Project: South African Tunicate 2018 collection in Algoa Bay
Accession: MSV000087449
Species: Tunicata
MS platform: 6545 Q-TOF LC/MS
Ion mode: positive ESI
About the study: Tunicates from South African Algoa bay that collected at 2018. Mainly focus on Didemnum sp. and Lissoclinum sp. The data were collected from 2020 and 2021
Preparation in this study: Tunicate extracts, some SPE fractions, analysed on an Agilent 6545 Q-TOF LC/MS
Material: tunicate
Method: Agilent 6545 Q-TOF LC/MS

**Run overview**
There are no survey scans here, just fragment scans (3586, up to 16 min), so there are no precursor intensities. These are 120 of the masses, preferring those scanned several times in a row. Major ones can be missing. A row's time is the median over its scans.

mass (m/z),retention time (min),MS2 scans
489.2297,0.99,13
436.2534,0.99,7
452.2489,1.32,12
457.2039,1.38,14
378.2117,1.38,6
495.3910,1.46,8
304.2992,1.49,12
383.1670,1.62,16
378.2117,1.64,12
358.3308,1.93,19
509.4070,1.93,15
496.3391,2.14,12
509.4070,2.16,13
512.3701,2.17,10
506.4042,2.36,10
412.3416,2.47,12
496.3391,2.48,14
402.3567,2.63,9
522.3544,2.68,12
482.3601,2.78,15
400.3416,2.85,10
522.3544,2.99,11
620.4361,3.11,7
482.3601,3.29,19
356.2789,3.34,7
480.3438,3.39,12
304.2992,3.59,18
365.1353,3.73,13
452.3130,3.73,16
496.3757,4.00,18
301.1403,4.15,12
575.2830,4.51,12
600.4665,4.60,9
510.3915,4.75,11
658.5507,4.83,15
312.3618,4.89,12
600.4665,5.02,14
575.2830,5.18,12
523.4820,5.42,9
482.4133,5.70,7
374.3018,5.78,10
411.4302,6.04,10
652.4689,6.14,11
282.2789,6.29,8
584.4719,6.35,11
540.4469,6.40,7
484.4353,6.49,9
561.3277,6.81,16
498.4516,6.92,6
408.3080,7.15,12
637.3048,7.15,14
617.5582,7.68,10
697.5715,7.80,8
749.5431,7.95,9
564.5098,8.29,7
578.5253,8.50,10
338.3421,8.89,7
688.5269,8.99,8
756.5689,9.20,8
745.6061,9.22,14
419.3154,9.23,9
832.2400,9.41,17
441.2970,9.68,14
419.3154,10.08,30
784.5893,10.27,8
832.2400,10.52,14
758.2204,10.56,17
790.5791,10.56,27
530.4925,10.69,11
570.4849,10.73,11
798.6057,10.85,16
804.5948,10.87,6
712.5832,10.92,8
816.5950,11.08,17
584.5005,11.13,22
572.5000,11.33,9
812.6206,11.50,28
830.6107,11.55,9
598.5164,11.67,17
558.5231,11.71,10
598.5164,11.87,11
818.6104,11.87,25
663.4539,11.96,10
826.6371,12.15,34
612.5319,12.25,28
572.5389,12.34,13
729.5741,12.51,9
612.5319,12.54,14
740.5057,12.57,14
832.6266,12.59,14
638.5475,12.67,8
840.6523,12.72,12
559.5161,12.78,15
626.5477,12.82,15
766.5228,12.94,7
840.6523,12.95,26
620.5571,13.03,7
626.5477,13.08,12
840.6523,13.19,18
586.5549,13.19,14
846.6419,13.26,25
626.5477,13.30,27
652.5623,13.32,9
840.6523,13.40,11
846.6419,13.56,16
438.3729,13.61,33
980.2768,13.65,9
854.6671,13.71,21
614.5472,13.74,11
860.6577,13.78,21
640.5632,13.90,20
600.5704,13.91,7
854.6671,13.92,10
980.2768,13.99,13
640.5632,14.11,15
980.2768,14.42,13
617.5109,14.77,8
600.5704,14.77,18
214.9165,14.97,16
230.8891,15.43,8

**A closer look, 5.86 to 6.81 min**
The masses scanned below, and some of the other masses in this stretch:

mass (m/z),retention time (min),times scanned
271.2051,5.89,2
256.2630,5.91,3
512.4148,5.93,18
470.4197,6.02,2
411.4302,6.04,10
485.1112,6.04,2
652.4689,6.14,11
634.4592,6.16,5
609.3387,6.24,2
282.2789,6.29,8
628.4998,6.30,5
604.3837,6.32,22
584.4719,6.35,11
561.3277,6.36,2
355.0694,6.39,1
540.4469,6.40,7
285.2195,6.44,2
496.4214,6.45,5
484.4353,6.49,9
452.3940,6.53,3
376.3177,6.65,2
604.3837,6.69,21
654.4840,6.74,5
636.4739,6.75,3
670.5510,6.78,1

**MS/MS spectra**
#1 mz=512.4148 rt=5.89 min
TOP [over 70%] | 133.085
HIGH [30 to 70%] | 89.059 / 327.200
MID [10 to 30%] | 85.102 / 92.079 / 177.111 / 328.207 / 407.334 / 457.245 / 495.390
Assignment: Ion C26H58NO8+, likely [M+NH4]+ of C26H54O8; structure open.

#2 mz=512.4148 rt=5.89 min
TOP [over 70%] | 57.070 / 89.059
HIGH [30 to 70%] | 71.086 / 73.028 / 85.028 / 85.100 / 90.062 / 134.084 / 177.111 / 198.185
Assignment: Ion formula probably C26H58NO8+. Class: Organooxygen compounds.
Annotated peaks: 198.185 = C12H24NO+; 89.059 = C4H9O2+; 85.028 = C4H5O2+; 73.028 = C3H5O2+; 71.086 = C5H11+; 57.070 = C4H9+

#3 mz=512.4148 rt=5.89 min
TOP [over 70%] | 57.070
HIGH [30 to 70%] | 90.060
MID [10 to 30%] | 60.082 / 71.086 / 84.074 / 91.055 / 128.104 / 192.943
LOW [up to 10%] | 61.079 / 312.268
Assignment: Composition C26H58NO8+; not identified further. A better scan would help confirm this.
Annotated peaks: 91.055 = C7H7+; 71.086 = C5H11+; 57.070 = C4H9+

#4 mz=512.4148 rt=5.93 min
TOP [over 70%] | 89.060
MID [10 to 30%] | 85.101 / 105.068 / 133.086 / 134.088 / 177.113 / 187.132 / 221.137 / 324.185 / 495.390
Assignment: Ion C26H58NO8+, likely [M+NH4]+ of C26H54O8; structure open.
Annotated peaks: 495.390 = C26H55O8+ loss of NH3; 221.137 = C10H21O5+; 177.113 = C8H17O4+; 133.086 = C6H13O3+; 89.060 = C4H9O2+; 85.101 = C6H13+

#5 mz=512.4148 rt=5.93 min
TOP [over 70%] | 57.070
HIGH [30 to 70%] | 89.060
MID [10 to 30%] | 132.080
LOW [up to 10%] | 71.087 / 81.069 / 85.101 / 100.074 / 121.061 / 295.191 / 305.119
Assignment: Ion formula probably C26H58NO8+.
Ranked candidates for C26H54O8 [M+NH4]+: Dodecylheptaglycol, CCCCCCCCCCCCOCCOCCOCCOCCOCCOCCOCCO 0.28; CC(C)(C)CCOCCOCCOCCOCCOCCOCCOCCOCCC(C)(C)C 0.03; none of these 0.69
Annotated peaks: 89.060 = C4H9O2+; 85.101 = C6H13+; 81.069 = C6H9+; 57.070 = C4H9+

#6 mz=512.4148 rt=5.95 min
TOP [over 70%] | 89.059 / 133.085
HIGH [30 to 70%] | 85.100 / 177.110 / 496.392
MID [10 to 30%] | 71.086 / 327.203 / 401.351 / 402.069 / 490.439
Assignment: Ion C26H58NO8+, likely [M+NH4]+ of C26H54O8; structure open. A better scan would help confirm this.
Ranked candidates for C26H54O8 [M+NH4]+: Dodecylheptaglycol, CCCCCCCCCCCCOCCOCCOCCOCCOCCOCCOCCO 0.35; none of these 0.65
Annotated peaks: 327.203 = C14H31O8+; 133.085 = C6H13O3+; 89.059 = C4H9O2+; 85.100 = C6H13+; 71.086 = C5H11+

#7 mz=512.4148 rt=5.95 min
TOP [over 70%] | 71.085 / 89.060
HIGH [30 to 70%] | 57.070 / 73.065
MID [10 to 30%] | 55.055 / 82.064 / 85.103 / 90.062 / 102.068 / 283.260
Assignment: Ion formula probably C26H58NO8+. Class: Organooxygen compounds.
Annotated peaks: 89.060 = C4H9O2+; 73.065 = C4H9O+; 71.085 = C5H11+; 57.070 = C4H9+; 55.055 = C4H7+

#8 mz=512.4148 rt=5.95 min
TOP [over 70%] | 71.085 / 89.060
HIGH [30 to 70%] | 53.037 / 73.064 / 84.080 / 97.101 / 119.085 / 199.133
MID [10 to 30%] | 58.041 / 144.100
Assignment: Ion formula probably C26H58NO8+.
Annotated peaks: 199.133 = C11H19O3+; 119.085 = C9H11+; 97.101 = C7H13+; 89.060 = C4H9O2+; 71.085 = C5H11+

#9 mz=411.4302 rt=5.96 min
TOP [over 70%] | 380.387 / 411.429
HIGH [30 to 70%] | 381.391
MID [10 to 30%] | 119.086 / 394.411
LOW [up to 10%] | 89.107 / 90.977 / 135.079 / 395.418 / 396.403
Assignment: Ion formula probably C26H55N2O+.

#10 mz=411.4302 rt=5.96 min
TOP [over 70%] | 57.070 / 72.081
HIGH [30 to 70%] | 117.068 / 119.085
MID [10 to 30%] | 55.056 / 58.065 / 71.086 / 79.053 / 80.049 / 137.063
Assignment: Ion formula probably C26H55N2O+. A better scan would help confirm this.
Annotated peaks: 119.085 = C9H11+; 80.049 = C5H6N+; 79.053 = C6H7+; 72.081 = C4H10N+; 71.086 = C5H11+; 58.065 = C3H8N+; 57.070 = C4H9+

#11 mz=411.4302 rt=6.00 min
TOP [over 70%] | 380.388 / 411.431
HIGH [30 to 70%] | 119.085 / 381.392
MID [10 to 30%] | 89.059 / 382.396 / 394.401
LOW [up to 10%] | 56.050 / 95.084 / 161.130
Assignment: Ion formula probably C26H55N2O+.
Ranked candidates for C26H54N2O [M+H]+: N-[3-(methylamino)propyl]docosanamide, CCCCCCCCCCCCCCCCCCCCCC(=O)NCCCNC 0.12; none of these 0.88
Annotated peaks: 411.431 = C26H55N2O+ precursor; 380.388 = C25H50NO+ loss of CH5N; 119.085 = C9H11+; 56.050 = C3H6N+

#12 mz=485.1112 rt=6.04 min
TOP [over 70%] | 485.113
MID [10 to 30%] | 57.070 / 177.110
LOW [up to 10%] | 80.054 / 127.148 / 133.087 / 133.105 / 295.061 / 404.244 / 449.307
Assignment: Fragments with one fitting formula: 127.148 C9H19+, 57.070 C4H9+.

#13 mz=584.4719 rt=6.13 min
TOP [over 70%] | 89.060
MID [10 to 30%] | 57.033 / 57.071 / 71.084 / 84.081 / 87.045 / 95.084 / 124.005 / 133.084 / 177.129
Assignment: Ion formula probably C30H66NO9+.
Ranked candidates for C30H62O9 [M+NH4]+: CCCCCCCCCCCCCCOCCOCCOCCOCCOCCOCCOCCOCCO 0.38; none of these 0.62
Annotated peaks: 89.060 = C4H9O2+; 87.045 = C4H7O2+; 57.071 = C4H9+; 57.033 = C3H5O+

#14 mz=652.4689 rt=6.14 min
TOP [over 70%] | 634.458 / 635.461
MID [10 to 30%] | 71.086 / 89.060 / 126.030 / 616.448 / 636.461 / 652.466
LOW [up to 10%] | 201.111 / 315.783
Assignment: Ion C39H62N3O5+, likely [M+H]+ of C39H61N3O5; structure open.
Annotated peaks: 652.466 = C39H62N3O5+ precursor; 634.458 = C39H60N3O4+ loss of H2O; 616.448 = C39H58N3O3+ loss of 2 H2O; 126.030 = C4H4N3O2+; 71.086 = C5H11+

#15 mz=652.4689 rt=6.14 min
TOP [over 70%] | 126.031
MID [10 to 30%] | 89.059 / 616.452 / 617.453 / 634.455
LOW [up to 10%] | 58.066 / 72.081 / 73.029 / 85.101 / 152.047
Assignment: Ion C39H62N3O5+, likely [M+H]+ of C39H61N3O5; structure open. A better scan would help confirm this.
Annotated peaks: 634.455 = C39H60N3O4+ loss of H2O; 126.031 = C6H6O3+•; 85.101 = C6H13+; 73.029 = C3H5O2+; 72.081 = C4H10N+; 58.066 = C3H8N+

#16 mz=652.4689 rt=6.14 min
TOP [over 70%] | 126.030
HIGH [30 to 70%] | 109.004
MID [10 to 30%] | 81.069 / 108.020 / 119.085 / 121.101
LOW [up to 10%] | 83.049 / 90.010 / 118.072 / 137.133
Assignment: Ion formula probably C39H62N3O5+. A better scan would help confirm this.
Annotated peaks: 137.133 = C10H17+; 126.030 = C4H4N3O2+; 121.101 = C9H13+; 119.085 = C9H11+; 108.020 = C6H4O2+•; 83.049 = C5H7O+; 81.069 = C6H9+

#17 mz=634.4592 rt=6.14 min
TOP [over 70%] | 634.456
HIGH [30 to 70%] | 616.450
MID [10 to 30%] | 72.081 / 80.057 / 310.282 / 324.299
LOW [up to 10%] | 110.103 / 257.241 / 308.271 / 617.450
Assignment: Ion formula probably C39H60N3O4+. This ion alone may not settle the call.

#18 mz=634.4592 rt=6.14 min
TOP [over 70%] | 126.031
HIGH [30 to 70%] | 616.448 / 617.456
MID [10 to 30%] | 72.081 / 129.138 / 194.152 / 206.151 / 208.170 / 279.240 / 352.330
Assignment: Ion formula probably C39H60N3O4+. This ion alone may not settle the call.
Annotated peaks: 617.456 = C39H59N3O3+•; 616.448 = C39H58N3O3+ loss of H2O; 352.330 = C21H42N3O+; 208.170 = C13H22NO+; 126.031 = C4H4N3O2+; 72.081 = C4H10N+

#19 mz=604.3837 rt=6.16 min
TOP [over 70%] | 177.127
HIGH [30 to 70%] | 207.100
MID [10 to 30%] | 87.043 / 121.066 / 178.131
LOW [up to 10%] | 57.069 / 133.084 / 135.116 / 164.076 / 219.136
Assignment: Likely Cc1cc(CCC(=O)OCCOCCOCCOC(=O)CCc2cc(C)c(O)c(C(C)(C)C)c2)cc(C(C)(C)C)c1O or a close isomer (C34H50O8, [M+NH4]+). A better scan would help confirm this.
Ranked candidates for C34H50O8 [M+NH4]+: Cc1cc(CCC(=O)OCCOCCOCCOC(=O)CCc2cc(C)c(O)c(C(C)(C)C)c2)cc(C(C)(C)C)c1O 0.31; none of these 0.69
Annotated peaks: 177.127 = C12H17O+; 135.116 = C10H15+; 121.066 = C8H9O+; 87.043 = C4H7O2+; 57.069 = C4H9+

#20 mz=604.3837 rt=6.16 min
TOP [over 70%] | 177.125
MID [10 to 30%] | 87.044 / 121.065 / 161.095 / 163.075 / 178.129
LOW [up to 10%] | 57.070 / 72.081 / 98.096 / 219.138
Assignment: Ion formula probably C34H54NO8+. A better scan would help confirm this. Some main peaks are unassigned, so the spectrum may be mixed.

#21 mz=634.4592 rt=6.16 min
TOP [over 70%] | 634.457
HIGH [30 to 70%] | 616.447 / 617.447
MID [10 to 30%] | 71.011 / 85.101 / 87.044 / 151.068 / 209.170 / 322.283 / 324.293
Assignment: Ion formula probably C39H60N3O4+. This ion alone may not settle the call.

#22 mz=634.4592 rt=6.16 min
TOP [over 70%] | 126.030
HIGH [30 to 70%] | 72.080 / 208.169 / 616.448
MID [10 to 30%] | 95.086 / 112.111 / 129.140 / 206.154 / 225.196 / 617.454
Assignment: Ion formula probably C39H60N3O4+. This ion alone may not settle the call.
Annotated peaks: 617.454 = C39H59N3O3+•; 616.448 = C39H58N3O3+ loss of H2O; 225.196 = C13H25N2O+; 208.169 = C13H22NO+; 206.154 = C13H20NO+; 126.030 = C4H4N3O2+; 112.111 = C7H14N+; 95.086 = C7H11+; 72.080 = C4H10N+

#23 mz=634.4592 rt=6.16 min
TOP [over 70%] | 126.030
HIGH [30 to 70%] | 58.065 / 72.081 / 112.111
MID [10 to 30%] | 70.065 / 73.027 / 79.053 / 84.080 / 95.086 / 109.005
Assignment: Ion formula probably C39H60N3O4+.
Annotated peaks: 126.030 = C4H4N3O2+; 95.086 = C7H11+; 84.080 = C5H10N+; 79.053 = C6H7+; 72.081 = C4H10N+; 70.065 = C4H8N+; 58.065 = C3H8N+

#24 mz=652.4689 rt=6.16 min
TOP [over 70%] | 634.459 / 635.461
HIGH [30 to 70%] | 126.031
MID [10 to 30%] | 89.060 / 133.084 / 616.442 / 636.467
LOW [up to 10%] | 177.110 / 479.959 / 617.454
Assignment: Ion formula probably C39H62N3O5+.
Annotated peaks: 634.459 = C39H60N3O4+ loss of H2O; 126.031 = C6H6O3+•

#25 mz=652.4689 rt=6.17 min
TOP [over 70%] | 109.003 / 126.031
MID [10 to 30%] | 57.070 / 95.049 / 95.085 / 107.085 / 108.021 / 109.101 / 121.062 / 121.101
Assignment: Ion C39H62N3O5+, likely [M+H]+ of C39H61N3O5; structure open. A better scan would help confirm this.
Annotated peaks: 126.031 = C6H6O3+•; 121.101 = C9H13+; 109.101 = C8H13+; 109.003 = C4HN2O2+; 108.021 = C6H4O2+•; 107.085 = C8H11+; 95.085 = C7H11+; 95.049 = C6H7O+; 57.070 = C4H9+

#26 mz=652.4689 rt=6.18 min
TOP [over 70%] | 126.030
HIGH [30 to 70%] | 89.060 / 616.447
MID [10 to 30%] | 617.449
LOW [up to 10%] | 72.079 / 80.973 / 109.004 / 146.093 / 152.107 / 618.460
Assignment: Ion formula probably C39H62N3O5+.
Annotated peaks: 616.447 = C39H58N3O3+ loss of 2 H2O; 152.107 = C9H14NO+; 146.093 = C5H12N3O2+; 126.030 = C4H4N3O2+; 109.004 = C4HN2O2+

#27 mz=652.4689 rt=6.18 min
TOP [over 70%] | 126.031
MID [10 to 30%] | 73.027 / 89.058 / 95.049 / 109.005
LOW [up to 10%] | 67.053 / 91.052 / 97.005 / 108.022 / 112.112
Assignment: Ion C39H62N3O5+, likely [M+H]+ of C39H61N3O5; structure open. A better scan would help confirm this.
Annotated peaks: 126.031 = C6H6O3+•; 112.112 = C7H14N+; 95.049 = C6H7O+

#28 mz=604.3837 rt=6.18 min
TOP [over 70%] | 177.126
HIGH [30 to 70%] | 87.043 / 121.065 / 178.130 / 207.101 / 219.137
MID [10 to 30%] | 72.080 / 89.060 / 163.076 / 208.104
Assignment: Ion formula probably C34H54NO8+. Class: Benzene and substituted derivatives.
Annotated peaks: 219.137 = C14H19O2+; 207.101 = C12H15O3+; 163.076 = C10H11O2+; 121.065 = C8H9O+

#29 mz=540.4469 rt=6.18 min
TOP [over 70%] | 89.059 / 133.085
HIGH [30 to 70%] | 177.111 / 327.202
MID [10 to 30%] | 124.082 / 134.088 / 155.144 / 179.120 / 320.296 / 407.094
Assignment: [M+NH4]+ of C28H58O8; a weak lead is CCCCCCCCCCCCCCOCCOCCOCCOCCOCCOCCOCCO or something close to it. Class: Organooxygen compounds. A better scan would help confirm this.
Annotated peaks: 327.202 = C14H31O8+; 155.144 = C10H19O+

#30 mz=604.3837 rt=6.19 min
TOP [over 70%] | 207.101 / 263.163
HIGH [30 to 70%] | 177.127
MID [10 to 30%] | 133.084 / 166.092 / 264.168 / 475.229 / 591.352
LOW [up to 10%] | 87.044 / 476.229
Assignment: Likely Cc1cc(CCC(=O)OCCOCCOCCOC(=O)CCc2cc(C)c(O)c(C(C)(C)C)c2)cc(C(C)(C)C)c1O (C34H50O8, [M+NH4]+). Class: Benzene and substituted derivatives.
Ranked candidates for C34H50O8 [M+NH4]+: Cc1cc(CCC(=O)OCCOCCOCCOC(=O)CCc2cc(C)c(O)c(C(C)(C)C)c2)cc(C(C)(C)C)c1O 0.71; Cc1cc(O)c(C(C)(C)C)cc1CCC(=O)OCCOCCOCCOC(=O)CCc1cc(C(C)(C)C)c(O)cc1C 0.05; none of these 0.24
Annotated peaks: 476.229 = C25H34NO8+; 263.163 = C16H23O3+ (piece *CCOC(=O)CCc1cc(C)c(O)c(C(C)(C)C)c1); 207.101 = C12H15O3+; 177.127 = C12H17O+ (piece *Cc1cc(C)c(O)c(C(C)(C)C)c1); 87.044 = C4H7O2+

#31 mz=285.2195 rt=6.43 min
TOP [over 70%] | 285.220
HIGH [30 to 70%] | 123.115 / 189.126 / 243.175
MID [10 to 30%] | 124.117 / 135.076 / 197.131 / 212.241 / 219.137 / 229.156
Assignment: Ion formula probably C20H29O+. Possibly formed in the source.

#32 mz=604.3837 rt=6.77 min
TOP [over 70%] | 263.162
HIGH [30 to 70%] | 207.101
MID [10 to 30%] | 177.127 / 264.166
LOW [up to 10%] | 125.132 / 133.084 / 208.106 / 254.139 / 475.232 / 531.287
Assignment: Composition C34H54NO8+; not identified further. A better scan would help confirm this.

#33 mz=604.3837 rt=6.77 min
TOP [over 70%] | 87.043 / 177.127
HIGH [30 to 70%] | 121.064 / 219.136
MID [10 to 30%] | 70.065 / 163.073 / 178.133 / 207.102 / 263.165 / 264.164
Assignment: Likely Cc1cc(CCC(=O)OCCOCCOCCOC(=O)CCc2cc(C)c(O)c(C(C)(C)C)c2)cc(C(C)(C)C)c1O (C34H50O8, [M+NH4]+). Class: Benzene and substituted derivatives.
Ranked candidates for C34H50O8 [M+NH4]+: Cc1cc(CCC(=O)OCCOCCOCCOC(=O)CCc2cc(C)c(O)c(C(C)(C)C)c2)cc(C(C)(C)C)c1O 0.80; none of these 0.20
Annotated peaks: 263.165 = C16H23O3+ (piece *CCOC(=O)CCc1cc(C)c(O)c(C(C)(C)C)c1); 207.102 = C12H15O3+; 177.127 = C12H17O+ (piece *Cc1cc(C)c(O)c(C(C)(C)C)c1); 87.043 = C4H7O2+

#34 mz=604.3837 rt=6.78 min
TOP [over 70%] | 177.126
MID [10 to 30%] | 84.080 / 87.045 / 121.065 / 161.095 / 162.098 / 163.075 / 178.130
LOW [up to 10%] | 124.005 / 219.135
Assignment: Composition C34H54NO8+; not identified further. A better scan would help confirm this.

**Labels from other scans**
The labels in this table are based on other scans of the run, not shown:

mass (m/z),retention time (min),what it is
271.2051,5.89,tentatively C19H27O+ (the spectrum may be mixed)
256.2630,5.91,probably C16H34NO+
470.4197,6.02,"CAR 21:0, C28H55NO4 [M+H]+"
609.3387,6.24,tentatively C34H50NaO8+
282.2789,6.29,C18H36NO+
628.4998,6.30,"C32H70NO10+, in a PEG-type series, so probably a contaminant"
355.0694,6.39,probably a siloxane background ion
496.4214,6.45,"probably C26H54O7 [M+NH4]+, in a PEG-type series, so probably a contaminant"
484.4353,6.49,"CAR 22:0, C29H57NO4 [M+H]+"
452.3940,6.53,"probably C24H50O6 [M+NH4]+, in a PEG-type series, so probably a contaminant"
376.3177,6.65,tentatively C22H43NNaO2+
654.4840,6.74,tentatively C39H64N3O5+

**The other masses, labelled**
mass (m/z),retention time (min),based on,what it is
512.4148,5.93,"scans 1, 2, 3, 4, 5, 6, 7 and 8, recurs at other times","probably C26H54O8 [M+NH4]+ (perhaps background, or a peak's tail)"
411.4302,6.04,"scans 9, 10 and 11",tentatively C26H55N2O+
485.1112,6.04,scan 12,unassigned
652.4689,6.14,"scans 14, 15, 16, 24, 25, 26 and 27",probably C39H61N3O5 [M+H]+
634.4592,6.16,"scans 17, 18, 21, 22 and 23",tentatively C39H60N3O4+
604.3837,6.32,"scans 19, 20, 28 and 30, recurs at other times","likely Cc1cc(CCC(=O)OCCOCCOCCOC(=O)CCc2cc(C)c(O)c(C(C)(C)C)c2)cc(C(C)(C)C)c1O or an isomer, C34H50O8 [M+NH4]+, usually a lab contaminant (perhaps background, or a peak's tail)"
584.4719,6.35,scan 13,"tentatively C30H66NO9+, in a PEG-type series, so probably a contaminant"
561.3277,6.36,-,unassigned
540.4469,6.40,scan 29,"tentatively CCCCCCCCCCCCCCOCCOCCOCCOCCOCCOCCOCCO or an isomer, C28H58O8 [M+NH4]+, usually a lab contaminant"
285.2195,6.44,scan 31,tentatively C20H29O+
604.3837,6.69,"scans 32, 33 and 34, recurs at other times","likely Cc1cc(CCC(=O)OCCOCCOCCOC(=O)CCc2cc(C)c(O)c(C(C)(C)C)c2)cc(C(C)(C)C)c1O, C34H50O8 [M+NH4]+, usually a lab contaminant (perhaps background, or a peak's tail)"
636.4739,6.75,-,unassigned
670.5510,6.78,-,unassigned